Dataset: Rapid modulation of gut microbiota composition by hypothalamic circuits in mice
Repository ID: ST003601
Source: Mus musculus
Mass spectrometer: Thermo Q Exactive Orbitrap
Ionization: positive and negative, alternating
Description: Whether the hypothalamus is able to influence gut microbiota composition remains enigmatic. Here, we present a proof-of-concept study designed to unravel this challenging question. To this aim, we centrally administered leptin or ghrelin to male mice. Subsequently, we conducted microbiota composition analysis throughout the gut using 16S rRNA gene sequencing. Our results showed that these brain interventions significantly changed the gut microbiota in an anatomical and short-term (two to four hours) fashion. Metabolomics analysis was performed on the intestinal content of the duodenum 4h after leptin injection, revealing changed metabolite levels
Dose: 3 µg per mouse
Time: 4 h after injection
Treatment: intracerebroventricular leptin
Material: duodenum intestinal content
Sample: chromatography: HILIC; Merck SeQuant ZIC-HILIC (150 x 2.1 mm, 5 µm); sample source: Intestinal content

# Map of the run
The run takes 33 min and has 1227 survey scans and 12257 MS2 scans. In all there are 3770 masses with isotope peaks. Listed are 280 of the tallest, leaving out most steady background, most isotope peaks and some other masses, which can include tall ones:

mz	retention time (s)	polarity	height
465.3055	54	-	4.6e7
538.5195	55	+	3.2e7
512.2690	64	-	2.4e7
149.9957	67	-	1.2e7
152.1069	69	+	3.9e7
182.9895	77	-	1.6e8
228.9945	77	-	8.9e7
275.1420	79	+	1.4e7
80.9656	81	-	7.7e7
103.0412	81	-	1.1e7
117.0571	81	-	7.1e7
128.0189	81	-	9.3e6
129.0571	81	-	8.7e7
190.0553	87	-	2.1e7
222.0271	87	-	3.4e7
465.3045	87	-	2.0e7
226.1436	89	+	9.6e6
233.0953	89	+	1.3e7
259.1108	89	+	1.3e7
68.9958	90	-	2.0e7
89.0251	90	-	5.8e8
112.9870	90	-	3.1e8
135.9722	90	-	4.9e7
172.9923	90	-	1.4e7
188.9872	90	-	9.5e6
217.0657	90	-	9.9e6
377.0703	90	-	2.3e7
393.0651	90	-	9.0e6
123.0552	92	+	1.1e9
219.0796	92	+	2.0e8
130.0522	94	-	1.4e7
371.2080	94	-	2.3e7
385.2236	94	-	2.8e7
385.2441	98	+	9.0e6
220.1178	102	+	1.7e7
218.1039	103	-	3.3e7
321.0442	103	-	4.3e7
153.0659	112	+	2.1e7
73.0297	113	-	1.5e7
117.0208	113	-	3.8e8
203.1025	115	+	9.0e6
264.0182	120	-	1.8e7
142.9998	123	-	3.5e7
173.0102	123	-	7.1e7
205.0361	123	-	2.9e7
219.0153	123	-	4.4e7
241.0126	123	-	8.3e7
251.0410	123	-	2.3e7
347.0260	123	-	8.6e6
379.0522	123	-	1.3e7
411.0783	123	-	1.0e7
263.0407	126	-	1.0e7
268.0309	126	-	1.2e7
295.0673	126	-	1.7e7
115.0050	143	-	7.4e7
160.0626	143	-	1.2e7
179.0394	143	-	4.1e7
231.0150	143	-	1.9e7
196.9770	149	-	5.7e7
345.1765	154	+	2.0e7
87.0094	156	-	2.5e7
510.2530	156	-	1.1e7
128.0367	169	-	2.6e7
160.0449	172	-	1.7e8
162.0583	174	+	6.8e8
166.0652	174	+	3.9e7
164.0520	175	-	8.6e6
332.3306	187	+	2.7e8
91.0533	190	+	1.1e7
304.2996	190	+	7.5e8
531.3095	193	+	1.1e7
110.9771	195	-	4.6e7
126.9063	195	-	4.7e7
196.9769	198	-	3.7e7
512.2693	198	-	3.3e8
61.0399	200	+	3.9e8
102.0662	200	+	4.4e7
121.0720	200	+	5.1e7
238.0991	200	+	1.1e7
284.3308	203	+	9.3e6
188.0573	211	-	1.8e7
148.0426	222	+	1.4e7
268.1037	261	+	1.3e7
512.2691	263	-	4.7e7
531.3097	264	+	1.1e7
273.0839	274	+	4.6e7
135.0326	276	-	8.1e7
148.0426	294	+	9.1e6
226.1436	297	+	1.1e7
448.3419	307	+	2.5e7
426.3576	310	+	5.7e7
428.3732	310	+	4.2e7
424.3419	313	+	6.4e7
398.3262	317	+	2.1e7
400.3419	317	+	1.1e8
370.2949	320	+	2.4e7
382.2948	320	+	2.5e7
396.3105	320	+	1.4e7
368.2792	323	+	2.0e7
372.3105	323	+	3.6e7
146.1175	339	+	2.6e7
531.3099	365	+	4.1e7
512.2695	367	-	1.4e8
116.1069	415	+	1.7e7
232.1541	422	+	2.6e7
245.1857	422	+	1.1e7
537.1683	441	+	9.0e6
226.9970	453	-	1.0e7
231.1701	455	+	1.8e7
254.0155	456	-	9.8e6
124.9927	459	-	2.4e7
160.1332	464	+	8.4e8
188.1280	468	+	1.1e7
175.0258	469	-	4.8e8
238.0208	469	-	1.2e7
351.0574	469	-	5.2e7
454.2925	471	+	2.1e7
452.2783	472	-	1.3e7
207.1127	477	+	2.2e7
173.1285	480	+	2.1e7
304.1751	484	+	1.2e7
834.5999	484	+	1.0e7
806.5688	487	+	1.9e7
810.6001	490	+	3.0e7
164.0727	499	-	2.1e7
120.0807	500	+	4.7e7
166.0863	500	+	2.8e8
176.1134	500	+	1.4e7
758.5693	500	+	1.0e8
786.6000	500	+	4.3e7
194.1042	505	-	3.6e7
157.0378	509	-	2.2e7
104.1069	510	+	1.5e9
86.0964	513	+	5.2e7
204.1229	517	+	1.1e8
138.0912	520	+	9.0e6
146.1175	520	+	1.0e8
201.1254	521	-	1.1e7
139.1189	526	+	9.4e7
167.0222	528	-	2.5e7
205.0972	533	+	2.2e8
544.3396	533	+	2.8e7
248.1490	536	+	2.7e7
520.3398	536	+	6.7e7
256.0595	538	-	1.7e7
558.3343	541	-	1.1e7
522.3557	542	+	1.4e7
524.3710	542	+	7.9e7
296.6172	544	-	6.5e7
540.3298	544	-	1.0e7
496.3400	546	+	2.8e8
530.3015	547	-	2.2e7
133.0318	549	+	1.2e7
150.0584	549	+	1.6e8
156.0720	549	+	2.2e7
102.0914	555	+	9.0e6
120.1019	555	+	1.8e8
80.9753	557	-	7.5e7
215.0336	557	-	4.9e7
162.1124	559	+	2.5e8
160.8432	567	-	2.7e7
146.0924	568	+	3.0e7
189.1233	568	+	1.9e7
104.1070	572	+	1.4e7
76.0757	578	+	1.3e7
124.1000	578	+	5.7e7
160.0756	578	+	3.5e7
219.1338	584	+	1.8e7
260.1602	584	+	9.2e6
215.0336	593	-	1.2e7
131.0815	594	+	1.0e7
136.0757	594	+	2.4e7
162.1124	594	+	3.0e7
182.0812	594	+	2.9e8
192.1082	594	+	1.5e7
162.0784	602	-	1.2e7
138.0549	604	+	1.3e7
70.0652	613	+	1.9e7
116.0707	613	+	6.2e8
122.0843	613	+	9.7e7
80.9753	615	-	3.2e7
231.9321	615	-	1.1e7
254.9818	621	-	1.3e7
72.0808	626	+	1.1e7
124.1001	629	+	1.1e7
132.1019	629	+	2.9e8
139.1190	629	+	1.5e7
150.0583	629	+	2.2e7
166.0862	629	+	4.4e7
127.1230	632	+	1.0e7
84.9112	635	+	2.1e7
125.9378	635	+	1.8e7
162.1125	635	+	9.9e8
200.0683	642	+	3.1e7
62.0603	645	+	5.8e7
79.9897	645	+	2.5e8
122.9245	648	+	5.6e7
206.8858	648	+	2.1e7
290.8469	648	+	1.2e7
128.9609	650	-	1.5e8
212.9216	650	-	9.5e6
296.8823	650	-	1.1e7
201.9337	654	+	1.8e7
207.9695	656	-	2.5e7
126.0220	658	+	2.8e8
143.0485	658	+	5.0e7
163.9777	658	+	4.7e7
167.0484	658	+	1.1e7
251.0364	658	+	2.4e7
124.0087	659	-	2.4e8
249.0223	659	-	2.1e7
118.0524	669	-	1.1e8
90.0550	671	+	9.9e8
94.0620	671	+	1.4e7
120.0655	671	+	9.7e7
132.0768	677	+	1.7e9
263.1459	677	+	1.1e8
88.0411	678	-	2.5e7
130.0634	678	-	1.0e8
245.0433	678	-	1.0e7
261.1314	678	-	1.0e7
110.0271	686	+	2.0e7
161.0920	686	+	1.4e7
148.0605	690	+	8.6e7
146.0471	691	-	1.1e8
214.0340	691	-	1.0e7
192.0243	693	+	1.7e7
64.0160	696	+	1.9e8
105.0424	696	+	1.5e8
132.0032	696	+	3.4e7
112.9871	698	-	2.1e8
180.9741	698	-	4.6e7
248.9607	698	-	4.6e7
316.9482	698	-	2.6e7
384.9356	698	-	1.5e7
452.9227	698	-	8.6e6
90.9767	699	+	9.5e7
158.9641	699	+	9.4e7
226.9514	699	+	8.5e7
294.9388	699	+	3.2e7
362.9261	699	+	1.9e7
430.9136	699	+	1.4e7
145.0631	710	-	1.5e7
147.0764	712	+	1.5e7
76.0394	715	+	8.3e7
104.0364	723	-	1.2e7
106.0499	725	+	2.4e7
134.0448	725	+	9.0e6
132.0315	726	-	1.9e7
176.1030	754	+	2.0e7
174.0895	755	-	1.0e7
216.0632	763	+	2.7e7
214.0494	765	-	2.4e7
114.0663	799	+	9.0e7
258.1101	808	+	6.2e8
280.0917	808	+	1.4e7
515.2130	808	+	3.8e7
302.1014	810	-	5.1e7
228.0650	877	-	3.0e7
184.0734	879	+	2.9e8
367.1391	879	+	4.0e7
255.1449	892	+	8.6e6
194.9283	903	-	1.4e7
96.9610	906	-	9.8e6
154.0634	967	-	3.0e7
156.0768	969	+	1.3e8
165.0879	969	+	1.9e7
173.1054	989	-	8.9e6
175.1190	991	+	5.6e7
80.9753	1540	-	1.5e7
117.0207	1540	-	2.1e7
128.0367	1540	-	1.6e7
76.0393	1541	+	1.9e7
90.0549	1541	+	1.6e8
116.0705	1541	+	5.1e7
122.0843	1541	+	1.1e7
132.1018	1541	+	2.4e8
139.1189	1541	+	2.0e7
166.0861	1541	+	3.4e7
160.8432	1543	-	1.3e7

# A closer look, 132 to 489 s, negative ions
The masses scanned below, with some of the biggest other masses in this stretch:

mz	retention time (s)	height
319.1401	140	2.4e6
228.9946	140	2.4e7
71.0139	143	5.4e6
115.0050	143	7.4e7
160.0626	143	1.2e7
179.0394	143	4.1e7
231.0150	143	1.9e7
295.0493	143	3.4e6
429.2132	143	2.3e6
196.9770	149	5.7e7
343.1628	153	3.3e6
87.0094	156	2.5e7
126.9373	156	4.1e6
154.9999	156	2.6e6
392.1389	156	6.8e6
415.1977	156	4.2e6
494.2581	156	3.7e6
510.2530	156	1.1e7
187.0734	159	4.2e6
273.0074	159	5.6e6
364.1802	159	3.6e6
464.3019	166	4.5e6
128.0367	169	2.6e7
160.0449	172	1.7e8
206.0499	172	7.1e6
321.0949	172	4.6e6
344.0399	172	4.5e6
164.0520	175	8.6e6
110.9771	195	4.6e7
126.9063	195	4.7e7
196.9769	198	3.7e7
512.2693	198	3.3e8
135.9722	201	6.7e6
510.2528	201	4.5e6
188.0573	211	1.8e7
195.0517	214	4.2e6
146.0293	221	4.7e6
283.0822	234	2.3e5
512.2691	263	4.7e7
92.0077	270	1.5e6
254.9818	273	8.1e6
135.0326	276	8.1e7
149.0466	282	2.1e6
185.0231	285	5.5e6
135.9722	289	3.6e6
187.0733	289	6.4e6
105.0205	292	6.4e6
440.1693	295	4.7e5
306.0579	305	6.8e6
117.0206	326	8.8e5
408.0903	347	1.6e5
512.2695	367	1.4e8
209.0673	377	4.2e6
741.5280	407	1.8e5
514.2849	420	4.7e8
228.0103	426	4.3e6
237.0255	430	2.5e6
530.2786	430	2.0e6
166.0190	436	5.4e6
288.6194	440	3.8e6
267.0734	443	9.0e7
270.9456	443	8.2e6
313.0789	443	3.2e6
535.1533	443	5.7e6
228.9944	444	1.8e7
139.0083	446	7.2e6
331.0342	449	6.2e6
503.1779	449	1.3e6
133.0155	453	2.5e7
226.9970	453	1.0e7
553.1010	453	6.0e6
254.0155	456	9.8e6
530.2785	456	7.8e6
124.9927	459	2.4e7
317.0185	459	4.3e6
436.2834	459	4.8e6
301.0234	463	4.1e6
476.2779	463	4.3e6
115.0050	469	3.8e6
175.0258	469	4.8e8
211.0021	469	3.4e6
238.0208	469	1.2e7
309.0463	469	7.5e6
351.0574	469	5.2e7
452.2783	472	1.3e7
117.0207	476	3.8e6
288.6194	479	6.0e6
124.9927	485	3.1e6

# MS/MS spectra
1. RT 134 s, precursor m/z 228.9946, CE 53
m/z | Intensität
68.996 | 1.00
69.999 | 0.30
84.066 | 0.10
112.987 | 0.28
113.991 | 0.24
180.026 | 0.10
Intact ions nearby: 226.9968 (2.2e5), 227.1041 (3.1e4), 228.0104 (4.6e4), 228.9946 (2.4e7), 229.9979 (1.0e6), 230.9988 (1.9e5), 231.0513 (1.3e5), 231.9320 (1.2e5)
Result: Composition C4H3F6O4-; not identified further. Likely class: Organooxygen compounds. This scan alone may not settle the call.
Peak formulas, by exact mass: 68.996 CF3- loss of C3H3F3O4

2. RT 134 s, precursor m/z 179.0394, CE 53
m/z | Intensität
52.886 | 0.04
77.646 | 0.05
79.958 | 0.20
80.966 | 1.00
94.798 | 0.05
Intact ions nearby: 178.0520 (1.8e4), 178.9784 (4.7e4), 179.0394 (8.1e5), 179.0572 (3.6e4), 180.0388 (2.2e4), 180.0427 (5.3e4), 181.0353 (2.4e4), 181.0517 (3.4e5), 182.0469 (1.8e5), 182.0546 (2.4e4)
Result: Likely inorganic or metal-containing ion.

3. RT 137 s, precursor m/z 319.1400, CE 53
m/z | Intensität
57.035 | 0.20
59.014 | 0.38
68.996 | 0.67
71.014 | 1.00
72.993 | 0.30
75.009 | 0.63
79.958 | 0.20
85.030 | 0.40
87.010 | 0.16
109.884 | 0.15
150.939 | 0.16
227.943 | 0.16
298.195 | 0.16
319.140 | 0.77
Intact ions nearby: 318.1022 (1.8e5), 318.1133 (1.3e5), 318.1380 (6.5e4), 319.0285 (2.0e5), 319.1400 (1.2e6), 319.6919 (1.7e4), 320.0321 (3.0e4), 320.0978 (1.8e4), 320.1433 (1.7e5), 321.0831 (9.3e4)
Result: Fragments with one fitting formula: 75.009 C2H3O3-, 72.993 C2HO3-, 71.014 C3H3O2-, 59.014 C2H3O2-, 57.035 C3H5O-.

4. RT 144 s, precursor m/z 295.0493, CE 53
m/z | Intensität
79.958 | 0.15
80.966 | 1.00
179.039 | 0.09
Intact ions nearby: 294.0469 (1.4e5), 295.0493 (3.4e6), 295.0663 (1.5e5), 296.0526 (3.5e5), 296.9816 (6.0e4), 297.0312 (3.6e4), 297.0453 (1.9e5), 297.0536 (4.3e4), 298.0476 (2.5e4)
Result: Likely formula C10H16O8S ([M-H]-, ion C10H15O8S-).
Peak formulas, by exact mass: 179.039 C6H11O4S- loss of C4H4O4; 80.966 HO3S-

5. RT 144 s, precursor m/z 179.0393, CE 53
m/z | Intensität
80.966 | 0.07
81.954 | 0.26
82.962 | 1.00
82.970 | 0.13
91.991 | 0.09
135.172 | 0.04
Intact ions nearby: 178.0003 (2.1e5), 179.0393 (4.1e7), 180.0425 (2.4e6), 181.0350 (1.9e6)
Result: Likely inorganic or metal-containing ion. This scan alone may not settle the call.

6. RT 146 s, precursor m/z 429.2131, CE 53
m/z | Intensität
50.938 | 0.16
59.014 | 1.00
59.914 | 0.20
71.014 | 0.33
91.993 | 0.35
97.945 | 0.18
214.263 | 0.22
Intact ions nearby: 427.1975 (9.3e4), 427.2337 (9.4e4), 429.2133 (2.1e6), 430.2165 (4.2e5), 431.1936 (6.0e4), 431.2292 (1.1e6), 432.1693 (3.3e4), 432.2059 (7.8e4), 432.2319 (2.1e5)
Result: Tentative composition C21H33O9-. This scan alone may not settle the call.
Peak formulas, by exact mass: 71.014 C3H3O2-; 59.014 C2H3O2-

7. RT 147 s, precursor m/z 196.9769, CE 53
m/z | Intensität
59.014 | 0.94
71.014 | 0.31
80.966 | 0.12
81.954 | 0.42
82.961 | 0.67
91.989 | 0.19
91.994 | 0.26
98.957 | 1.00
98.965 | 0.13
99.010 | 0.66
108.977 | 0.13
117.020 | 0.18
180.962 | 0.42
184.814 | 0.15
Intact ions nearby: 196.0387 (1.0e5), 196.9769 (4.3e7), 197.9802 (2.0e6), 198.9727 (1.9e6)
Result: Precursor loses SO3 to 117.020. Fragments with one fitting formula: 71.014 C3H3O2-, 59.014 C2H3O2-.

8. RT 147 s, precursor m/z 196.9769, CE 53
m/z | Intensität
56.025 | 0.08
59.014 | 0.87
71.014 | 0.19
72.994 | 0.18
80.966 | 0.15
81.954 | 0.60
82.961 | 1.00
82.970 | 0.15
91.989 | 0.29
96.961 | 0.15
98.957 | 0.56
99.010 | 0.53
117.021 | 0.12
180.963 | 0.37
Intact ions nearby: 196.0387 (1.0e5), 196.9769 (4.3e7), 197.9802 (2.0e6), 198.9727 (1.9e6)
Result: Precursor loses SO3 to 117.021. Fragments with one fitting formula: 72.994 C2HO3-, 71.014 C3H3O2-, 59.014 C2H3O2-.

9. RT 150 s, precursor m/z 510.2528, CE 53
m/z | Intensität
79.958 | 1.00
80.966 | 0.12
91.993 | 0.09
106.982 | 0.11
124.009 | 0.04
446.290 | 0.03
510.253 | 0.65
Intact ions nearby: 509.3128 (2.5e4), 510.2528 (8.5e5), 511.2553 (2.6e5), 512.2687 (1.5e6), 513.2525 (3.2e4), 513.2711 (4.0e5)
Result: Tentative composition C26H40NO7S-. Likely class: Steroids and steroid derivatives.
Peak formulas, by exact mass: 510.253 C26H40NO7S- precursor; 80.966 HO3S-

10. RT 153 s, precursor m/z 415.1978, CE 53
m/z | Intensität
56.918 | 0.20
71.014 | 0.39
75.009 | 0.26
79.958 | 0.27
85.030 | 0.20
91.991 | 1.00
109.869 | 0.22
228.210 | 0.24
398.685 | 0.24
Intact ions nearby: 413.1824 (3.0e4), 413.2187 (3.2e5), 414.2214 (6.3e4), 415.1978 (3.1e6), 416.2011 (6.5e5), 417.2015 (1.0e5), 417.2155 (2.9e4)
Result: Likely formula C20H32O9 ([M-H]-, ion C20H31O9-). This scan alone may not settle the call.
Peak formulas, by exact mass: 85.030 C4H5O2-; 75.009 C2H3O3-; 71.014 C3H3O2-

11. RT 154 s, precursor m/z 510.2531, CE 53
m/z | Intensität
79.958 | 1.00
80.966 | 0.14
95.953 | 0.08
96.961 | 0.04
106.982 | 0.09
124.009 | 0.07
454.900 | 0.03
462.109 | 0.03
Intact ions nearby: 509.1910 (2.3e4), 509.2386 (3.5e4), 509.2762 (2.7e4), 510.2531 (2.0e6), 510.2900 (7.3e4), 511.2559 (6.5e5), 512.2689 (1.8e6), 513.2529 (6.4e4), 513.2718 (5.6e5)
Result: Tentative composition C26H40NO7S-. Likely class: Steroids and steroid derivatives.
Peak formulas, by exact mass: 80.966 HO3S-

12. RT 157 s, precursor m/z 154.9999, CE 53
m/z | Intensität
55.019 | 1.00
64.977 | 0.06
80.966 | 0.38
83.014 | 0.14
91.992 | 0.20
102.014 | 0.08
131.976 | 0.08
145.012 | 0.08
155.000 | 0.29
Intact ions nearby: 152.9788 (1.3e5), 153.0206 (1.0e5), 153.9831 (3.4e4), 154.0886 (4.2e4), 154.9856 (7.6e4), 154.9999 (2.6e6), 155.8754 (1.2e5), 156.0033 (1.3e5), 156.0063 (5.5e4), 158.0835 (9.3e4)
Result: Fragments with one fitting formula: 83.014 C4H3O2-.

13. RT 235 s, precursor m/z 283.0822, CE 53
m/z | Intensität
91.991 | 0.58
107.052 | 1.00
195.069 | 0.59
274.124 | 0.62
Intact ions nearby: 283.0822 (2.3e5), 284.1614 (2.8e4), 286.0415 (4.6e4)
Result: Composition C13H15O7-; not identified further.

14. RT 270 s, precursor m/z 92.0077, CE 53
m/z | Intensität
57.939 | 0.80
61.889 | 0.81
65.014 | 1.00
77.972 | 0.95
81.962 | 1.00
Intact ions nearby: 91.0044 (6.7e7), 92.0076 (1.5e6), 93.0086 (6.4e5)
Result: Likely inorganic or metal-containing ion.

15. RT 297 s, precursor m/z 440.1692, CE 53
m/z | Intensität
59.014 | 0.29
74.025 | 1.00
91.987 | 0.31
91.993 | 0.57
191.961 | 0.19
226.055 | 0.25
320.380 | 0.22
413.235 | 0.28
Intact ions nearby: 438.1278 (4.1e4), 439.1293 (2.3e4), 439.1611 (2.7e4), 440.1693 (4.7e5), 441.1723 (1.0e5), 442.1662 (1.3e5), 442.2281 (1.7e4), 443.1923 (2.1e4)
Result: Fragments with one fitting formula: 74.025 C2H4NO2-, 59.014 C2H3O2-.

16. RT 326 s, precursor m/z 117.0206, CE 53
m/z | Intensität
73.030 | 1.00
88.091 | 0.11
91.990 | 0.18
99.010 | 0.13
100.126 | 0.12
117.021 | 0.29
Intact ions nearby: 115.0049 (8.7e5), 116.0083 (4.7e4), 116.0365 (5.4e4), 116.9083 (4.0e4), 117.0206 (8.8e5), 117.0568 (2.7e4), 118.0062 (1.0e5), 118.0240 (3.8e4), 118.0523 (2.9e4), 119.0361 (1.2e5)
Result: Precursor loses H2O to 99.010, CO2 to 73.030. Fragments with one fitting formula: 73.030 C3H5O2-.

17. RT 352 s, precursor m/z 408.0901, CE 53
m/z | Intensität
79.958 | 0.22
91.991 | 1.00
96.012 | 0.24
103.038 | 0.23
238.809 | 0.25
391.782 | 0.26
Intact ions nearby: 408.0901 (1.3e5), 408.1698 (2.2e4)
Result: Tentative formulas, best first: C22H18NO5S-, score 0.09.

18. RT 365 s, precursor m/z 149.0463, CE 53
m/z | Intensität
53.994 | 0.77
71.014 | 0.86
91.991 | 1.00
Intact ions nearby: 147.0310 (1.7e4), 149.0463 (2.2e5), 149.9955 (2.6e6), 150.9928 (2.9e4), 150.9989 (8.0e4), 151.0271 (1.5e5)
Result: Tentative composition C6H13S2-. Some main peaks are unassigned, so the spectrum may be mixed.

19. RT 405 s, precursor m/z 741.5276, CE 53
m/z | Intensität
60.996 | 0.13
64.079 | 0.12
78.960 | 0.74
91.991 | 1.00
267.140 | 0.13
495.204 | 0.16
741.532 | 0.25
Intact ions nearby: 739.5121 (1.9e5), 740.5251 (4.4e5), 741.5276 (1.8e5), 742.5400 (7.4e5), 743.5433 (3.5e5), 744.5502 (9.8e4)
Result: Tentative formulas, best first: C38H78O11P-, score 0.27.

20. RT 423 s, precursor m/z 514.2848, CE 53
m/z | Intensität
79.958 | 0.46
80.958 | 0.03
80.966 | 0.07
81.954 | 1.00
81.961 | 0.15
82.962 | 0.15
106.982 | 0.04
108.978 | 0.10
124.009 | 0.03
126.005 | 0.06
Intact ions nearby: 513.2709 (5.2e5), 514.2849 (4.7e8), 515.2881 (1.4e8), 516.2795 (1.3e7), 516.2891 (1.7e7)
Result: Tentative composition C26H44NO7S-. Some main peaks are unassigned, so the spectrum may be mixed.

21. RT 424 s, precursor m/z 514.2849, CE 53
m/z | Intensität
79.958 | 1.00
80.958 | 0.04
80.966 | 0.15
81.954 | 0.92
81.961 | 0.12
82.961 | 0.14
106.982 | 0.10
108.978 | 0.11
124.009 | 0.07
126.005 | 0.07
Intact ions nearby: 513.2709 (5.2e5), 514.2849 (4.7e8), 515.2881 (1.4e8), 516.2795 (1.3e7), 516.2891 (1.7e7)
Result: Likely Taurocholic acid, CC(CCC(=O)NCCS(=O)(=O)O)C1CCC2C3C(O)CC4CC(O)CCC4(C)C3CC(O)C12C or a close isomer (C26H45NO7S, [M-H]-).

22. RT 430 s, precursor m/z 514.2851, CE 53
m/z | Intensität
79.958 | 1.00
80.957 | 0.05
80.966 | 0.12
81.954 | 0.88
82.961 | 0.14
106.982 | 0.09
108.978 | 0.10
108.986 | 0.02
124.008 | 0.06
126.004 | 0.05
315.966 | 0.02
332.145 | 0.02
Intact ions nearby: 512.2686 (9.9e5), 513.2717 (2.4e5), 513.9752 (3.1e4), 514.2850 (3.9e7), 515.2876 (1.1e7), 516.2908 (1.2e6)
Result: Likely formula C26H45NO7S ([M-H]-, ion C26H44NO7S-). Likely class: Steroids and steroid derivatives.
Structure candidates for C26H45NO7S [M-H]-, most likely first: taurohyocholic acid, CC(CCC(=O)NCCS(=O)(=O)O)C1CCC2C3C(O)C(O)C4CC(O)CCC4(C)C3CCC12C: 0.07; Taurocholic acid, CC(CCC(=O)NCCS(=O)(=O)O)C1CCC2C3C(O)CC4CC(O)CCC4(C)C3CC(O)C12C: 0.06; CC(CCC(=O)NCCS(=O)(=O)O)C1CCC2C3(O)CCC4CC(O)CCC4(C)C3CC(O)C12C: 0.04; not listed: 0.83
Peak formulas, by exact mass: 126.004 CH4NO6-; 124.008 C2H6NO3S-; 106.982 C2H3O3S-; 80.966 HO3S-

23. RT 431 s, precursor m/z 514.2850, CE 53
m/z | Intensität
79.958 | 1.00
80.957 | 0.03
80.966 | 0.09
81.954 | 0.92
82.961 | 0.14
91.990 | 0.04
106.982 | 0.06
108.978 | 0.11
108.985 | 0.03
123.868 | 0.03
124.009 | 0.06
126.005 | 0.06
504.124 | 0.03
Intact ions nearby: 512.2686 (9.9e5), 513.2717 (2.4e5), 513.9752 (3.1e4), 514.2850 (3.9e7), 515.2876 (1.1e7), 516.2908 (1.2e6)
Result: Likely formula C26H45NO7S ([M-H]-, ion C26H44NO7S-). Likely class: Steroids and steroid derivatives.
Structure candidates for C26H45NO7S [M-H]-, most likely first: taurohyocholic acid, CC(CCC(=O)NCCS(=O)(=O)O)C1CCC2C3C(O)C(O)C4CC(O)CCC4(C)C3CCC12C: 0.07; Taurocholic acid, CC(CCC(=O)NCCS(=O)(=O)O)C1CCC2C3C(O)CC4CC(O)CCC4(C)C3CC(O)C12C: 0.06; CC(CCC(=O)NCCS(=O)(=O)O)C1CCC2C3(O)CCC4CC(O)CCC4(C)C3CC(O)C12C: 0.04; not listed: 0.83
Peak formulas, by exact mass: 126.005 CH4NO6-; 124.009 C2H6NO3S-; 80.966 HO3S-

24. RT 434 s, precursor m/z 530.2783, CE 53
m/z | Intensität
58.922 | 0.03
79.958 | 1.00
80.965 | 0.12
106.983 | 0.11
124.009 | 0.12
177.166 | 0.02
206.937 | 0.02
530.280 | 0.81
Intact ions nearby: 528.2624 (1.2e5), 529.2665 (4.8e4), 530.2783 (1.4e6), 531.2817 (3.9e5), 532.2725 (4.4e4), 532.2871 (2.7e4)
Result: Likely formula C26H45NO8S ([M-H]-, ion C26H44NO8S-). Likely class: Steroids and steroid derivatives.
Peak formulas, by exact mass: 530.280 C26H44NO8S- precursor; 80.965 HO3S-

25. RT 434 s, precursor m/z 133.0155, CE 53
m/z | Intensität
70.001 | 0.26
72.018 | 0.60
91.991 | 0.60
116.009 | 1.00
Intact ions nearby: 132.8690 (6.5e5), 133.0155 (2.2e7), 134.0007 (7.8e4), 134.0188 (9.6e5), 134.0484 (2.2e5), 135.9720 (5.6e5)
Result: Tentative composition C5HN4O-. This scan alone may not settle the call. Some main peaks are unassigned, so the spectrum may be mixed.

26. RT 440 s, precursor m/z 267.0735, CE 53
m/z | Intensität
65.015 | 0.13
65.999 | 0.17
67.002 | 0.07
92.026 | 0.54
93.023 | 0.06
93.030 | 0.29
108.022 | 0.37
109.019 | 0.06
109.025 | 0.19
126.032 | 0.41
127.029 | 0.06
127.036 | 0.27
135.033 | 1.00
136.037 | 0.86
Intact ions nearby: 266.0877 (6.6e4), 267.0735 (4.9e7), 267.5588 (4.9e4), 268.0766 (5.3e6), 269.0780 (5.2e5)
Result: [M-H]- of C10H12N4O5, probably Inosine, O=c1nc[nH]c2c1ncn2C1OC(CO)C(O)C1O. Likely class: Purine nucleosides.
Structure candidates for C10H12N4O5 [M-H]-, most likely first: Inosine, O=c1nc[nH]c2c1ncn2C1OC(CO)C(O)C1O: 0.72; 2-(hydroxymethyl)-5-(7H-purin-6-yloxy)oxolane-3,4-diol, OCC1OC(Oc2ncnc3nc[nH]c23)C(O)C1O: 0.04; not listed: 0.24
Peak formulas, by exact mass: 135.033 C7H5NO2-•; 126.032 C6H6O3-•; 108.022 C6H4O2-•; 92.026 C4H2N3- loss of C6H9NO5; 65.999 C3NO-; 65.015 C3HN2-

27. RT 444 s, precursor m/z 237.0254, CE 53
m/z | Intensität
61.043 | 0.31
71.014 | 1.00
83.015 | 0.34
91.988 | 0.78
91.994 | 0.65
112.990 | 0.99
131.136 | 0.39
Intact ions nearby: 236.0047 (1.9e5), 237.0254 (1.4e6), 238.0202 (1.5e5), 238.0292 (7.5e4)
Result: Tentative composition C7H9O9-. Another ion of the same compound would help confirm this. Some main peaks are unassigned, so the spectrum may be mixed.

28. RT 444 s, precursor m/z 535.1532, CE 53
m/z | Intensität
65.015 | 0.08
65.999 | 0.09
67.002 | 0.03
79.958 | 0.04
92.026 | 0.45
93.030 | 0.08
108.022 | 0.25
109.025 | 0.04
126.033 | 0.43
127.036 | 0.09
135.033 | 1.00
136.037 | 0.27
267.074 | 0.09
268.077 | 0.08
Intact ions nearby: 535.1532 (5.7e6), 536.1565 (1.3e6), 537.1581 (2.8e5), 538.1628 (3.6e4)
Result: Appears at about the same time as scan 26, and together they fit one molecule, C10H12N4O5, as [M-H]- there and [2M-H]- here. That would make the ion C20H23N8O10-.
Peak formulas, by exact mass: 135.033 C7H5NO2-•; 126.033 C6H6O3-•; 108.022 C6H4O2-•; 92.026 C4H2N3-; 65.999 C3NO-; 65.015 C3HN2-

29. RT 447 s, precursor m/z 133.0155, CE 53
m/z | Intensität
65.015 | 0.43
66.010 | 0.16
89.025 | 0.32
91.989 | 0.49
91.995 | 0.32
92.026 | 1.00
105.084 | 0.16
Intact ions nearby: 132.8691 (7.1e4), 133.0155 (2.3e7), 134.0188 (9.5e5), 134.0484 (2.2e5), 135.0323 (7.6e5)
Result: Tentative composition C5HN4O-. This scan alone may not settle the call. Some main peaks are unassigned, so the spectrum may be mixed.

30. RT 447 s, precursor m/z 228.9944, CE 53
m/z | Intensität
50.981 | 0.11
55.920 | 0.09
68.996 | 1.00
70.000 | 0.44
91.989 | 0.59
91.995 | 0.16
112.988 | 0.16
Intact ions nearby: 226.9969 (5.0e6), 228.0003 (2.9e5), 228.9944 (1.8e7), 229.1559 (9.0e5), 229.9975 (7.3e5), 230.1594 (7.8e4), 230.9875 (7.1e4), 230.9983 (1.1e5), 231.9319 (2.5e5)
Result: Composition C4H3F6O4-; not identified further. This scan alone may not settle the call. Some main peaks are unassigned, so the spectrum may be mixed.

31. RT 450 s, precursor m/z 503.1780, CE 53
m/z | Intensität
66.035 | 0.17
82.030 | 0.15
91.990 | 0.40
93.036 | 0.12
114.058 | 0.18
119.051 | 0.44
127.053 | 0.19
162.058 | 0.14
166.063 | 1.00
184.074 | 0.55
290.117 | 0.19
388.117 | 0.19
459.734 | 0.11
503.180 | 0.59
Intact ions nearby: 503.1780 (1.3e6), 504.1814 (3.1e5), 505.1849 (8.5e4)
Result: Fragments with one fitting formula: 66.035 C4H4N-.

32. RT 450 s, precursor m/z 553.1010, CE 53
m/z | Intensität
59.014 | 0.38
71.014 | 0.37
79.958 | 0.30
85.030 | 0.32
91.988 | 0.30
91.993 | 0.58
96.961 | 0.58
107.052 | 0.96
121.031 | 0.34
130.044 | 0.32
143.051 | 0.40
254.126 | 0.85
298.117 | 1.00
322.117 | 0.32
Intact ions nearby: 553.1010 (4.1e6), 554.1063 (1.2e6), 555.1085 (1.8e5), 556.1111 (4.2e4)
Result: Tentative composition C24H25O13S-.

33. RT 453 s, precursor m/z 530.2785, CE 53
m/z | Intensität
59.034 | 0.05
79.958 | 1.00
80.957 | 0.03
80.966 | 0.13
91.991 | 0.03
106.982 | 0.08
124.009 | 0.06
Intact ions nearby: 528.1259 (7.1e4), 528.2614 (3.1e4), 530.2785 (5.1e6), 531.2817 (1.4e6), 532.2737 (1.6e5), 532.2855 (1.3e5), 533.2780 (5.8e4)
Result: Likely formula C26H45NO8S ([M-H]-, ion C26H44NO8S-). Likely class: Steroids and steroid derivatives.
Peak formulas, by exact mass: 106.982 C2H3O3S-; 80.966 HO3S-

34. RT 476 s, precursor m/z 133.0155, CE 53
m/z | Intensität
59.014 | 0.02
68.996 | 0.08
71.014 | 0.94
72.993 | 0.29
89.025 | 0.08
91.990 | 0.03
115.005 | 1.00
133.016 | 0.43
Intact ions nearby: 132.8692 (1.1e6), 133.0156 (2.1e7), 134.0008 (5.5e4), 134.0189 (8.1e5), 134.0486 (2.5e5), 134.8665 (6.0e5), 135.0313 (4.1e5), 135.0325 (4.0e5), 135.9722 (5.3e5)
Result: Tentative composition C5HN4O-. This scan alone may not settle the call.

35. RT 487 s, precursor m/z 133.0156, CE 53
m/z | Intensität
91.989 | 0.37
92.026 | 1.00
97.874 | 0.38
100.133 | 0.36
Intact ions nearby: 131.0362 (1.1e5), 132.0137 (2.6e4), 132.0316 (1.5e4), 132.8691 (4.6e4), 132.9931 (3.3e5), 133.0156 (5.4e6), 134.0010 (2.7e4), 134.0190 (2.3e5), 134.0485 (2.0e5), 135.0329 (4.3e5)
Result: Tentative composition C5HN4O-. This scan alone may not settle the call. Some main peaks are unassigned, so the spectrum may be mixed.

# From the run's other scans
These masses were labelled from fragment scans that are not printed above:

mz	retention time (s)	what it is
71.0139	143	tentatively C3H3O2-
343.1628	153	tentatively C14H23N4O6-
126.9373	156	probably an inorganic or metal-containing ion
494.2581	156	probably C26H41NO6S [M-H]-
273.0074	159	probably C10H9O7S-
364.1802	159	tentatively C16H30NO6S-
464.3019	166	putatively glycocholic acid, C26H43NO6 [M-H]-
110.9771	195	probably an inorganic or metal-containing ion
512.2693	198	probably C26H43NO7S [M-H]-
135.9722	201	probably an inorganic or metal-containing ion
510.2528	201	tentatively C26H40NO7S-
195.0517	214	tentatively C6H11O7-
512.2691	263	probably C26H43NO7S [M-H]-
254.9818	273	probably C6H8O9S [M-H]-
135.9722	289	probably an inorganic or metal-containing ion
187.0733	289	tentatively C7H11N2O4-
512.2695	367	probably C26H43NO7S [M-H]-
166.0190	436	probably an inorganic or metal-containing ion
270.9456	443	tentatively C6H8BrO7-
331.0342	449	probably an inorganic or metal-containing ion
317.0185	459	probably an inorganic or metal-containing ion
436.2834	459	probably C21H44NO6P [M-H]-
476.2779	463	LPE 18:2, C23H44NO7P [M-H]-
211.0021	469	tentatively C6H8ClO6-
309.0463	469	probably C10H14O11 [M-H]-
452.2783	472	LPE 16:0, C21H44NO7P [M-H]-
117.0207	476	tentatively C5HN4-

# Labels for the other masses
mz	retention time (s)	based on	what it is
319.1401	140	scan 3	no label
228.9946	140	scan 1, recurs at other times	probably C4H3F6O4- (perhaps background, or a peak's tail)
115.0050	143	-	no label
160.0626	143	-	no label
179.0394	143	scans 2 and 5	probably an inorganic or metal-containing ion
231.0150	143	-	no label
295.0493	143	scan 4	probably C10H16O8S [M-H]-
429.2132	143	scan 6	tentatively C21H33O9-
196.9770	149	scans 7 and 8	no label
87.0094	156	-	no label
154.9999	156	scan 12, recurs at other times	no label (perhaps background, or a peak's tail)
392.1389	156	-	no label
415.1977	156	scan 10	probably C20H32O9 [M-H]-
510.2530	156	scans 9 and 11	tentatively C26H40NO7S-
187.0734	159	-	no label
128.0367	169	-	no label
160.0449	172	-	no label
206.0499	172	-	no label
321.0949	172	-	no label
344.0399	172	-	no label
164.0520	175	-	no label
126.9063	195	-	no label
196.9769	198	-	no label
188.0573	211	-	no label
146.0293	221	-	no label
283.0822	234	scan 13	probably C13H15O7-
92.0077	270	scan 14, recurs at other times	probably an inorganic or metal-containing ion (perhaps background, or a peak's tail)
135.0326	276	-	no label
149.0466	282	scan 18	tentatively C6H13S2- (the spectrum may be mixed)
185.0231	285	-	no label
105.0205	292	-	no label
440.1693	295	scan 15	no label
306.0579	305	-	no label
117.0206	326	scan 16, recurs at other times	no label (perhaps background, or a peak's tail)
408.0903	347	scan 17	no label
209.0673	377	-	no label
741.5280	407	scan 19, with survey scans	probably an isotope peak of 740.5242
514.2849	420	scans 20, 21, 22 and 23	likely Taurocholic acid or an isomer, C26H45NO7S [M-H]-
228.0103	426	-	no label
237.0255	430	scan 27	tentatively C7H9O9- (the spectrum may be mixed)
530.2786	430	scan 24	probably C26H45NO8S [M-H]-
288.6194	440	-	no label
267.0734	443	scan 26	likely Inosine, C10H12N4O5 [M-H]-
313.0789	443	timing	probably [M+HCOO]- of the molecule that gives 267.0734 (likely Inosine)
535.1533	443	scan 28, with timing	probably [2M-H]- of the molecule that gives 267.0734 (likely Inosine)
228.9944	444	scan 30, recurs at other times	probably C4H3F6O4- (the spectrum may be mixed) (perhaps background, or a peak's tail)
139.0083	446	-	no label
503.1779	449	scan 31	no label
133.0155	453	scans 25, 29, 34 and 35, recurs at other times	tentatively C5HN4O- (the spectrum may be mixed) (perhaps background, or a peak's tail)
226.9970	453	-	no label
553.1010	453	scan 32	tentatively C24H25O13S-
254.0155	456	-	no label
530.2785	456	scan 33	probably C26H45NO8S [M-H]-
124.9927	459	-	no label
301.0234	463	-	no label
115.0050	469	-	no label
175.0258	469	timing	probably [M-H]- of the molecule that gives 211.0021 (tentatively C6H8O6)
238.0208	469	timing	probably [M+NO3]- of the molecule that gives 211.0021 (tentatively C6H8O6)
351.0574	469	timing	probably [2M-H]- of the molecule that gives 211.0021 (tentatively C6H8O6)
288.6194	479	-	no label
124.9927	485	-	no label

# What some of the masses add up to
- At 443 s, 3 masses probably come from one molecule, likely Inosine (C10H12N4O5): 267.0734 [M-H]-, 313.0789 [M+HCOO]- and 535.1533 [2M-H]-.
- At 469 s, 4 masses probably come from one molecule, C6H8O6: 211.0021 [M+Cl]-, 175.0258 [M-H]-, 238.0208 [M+NO3]- and 351.0574 [2M-H]-.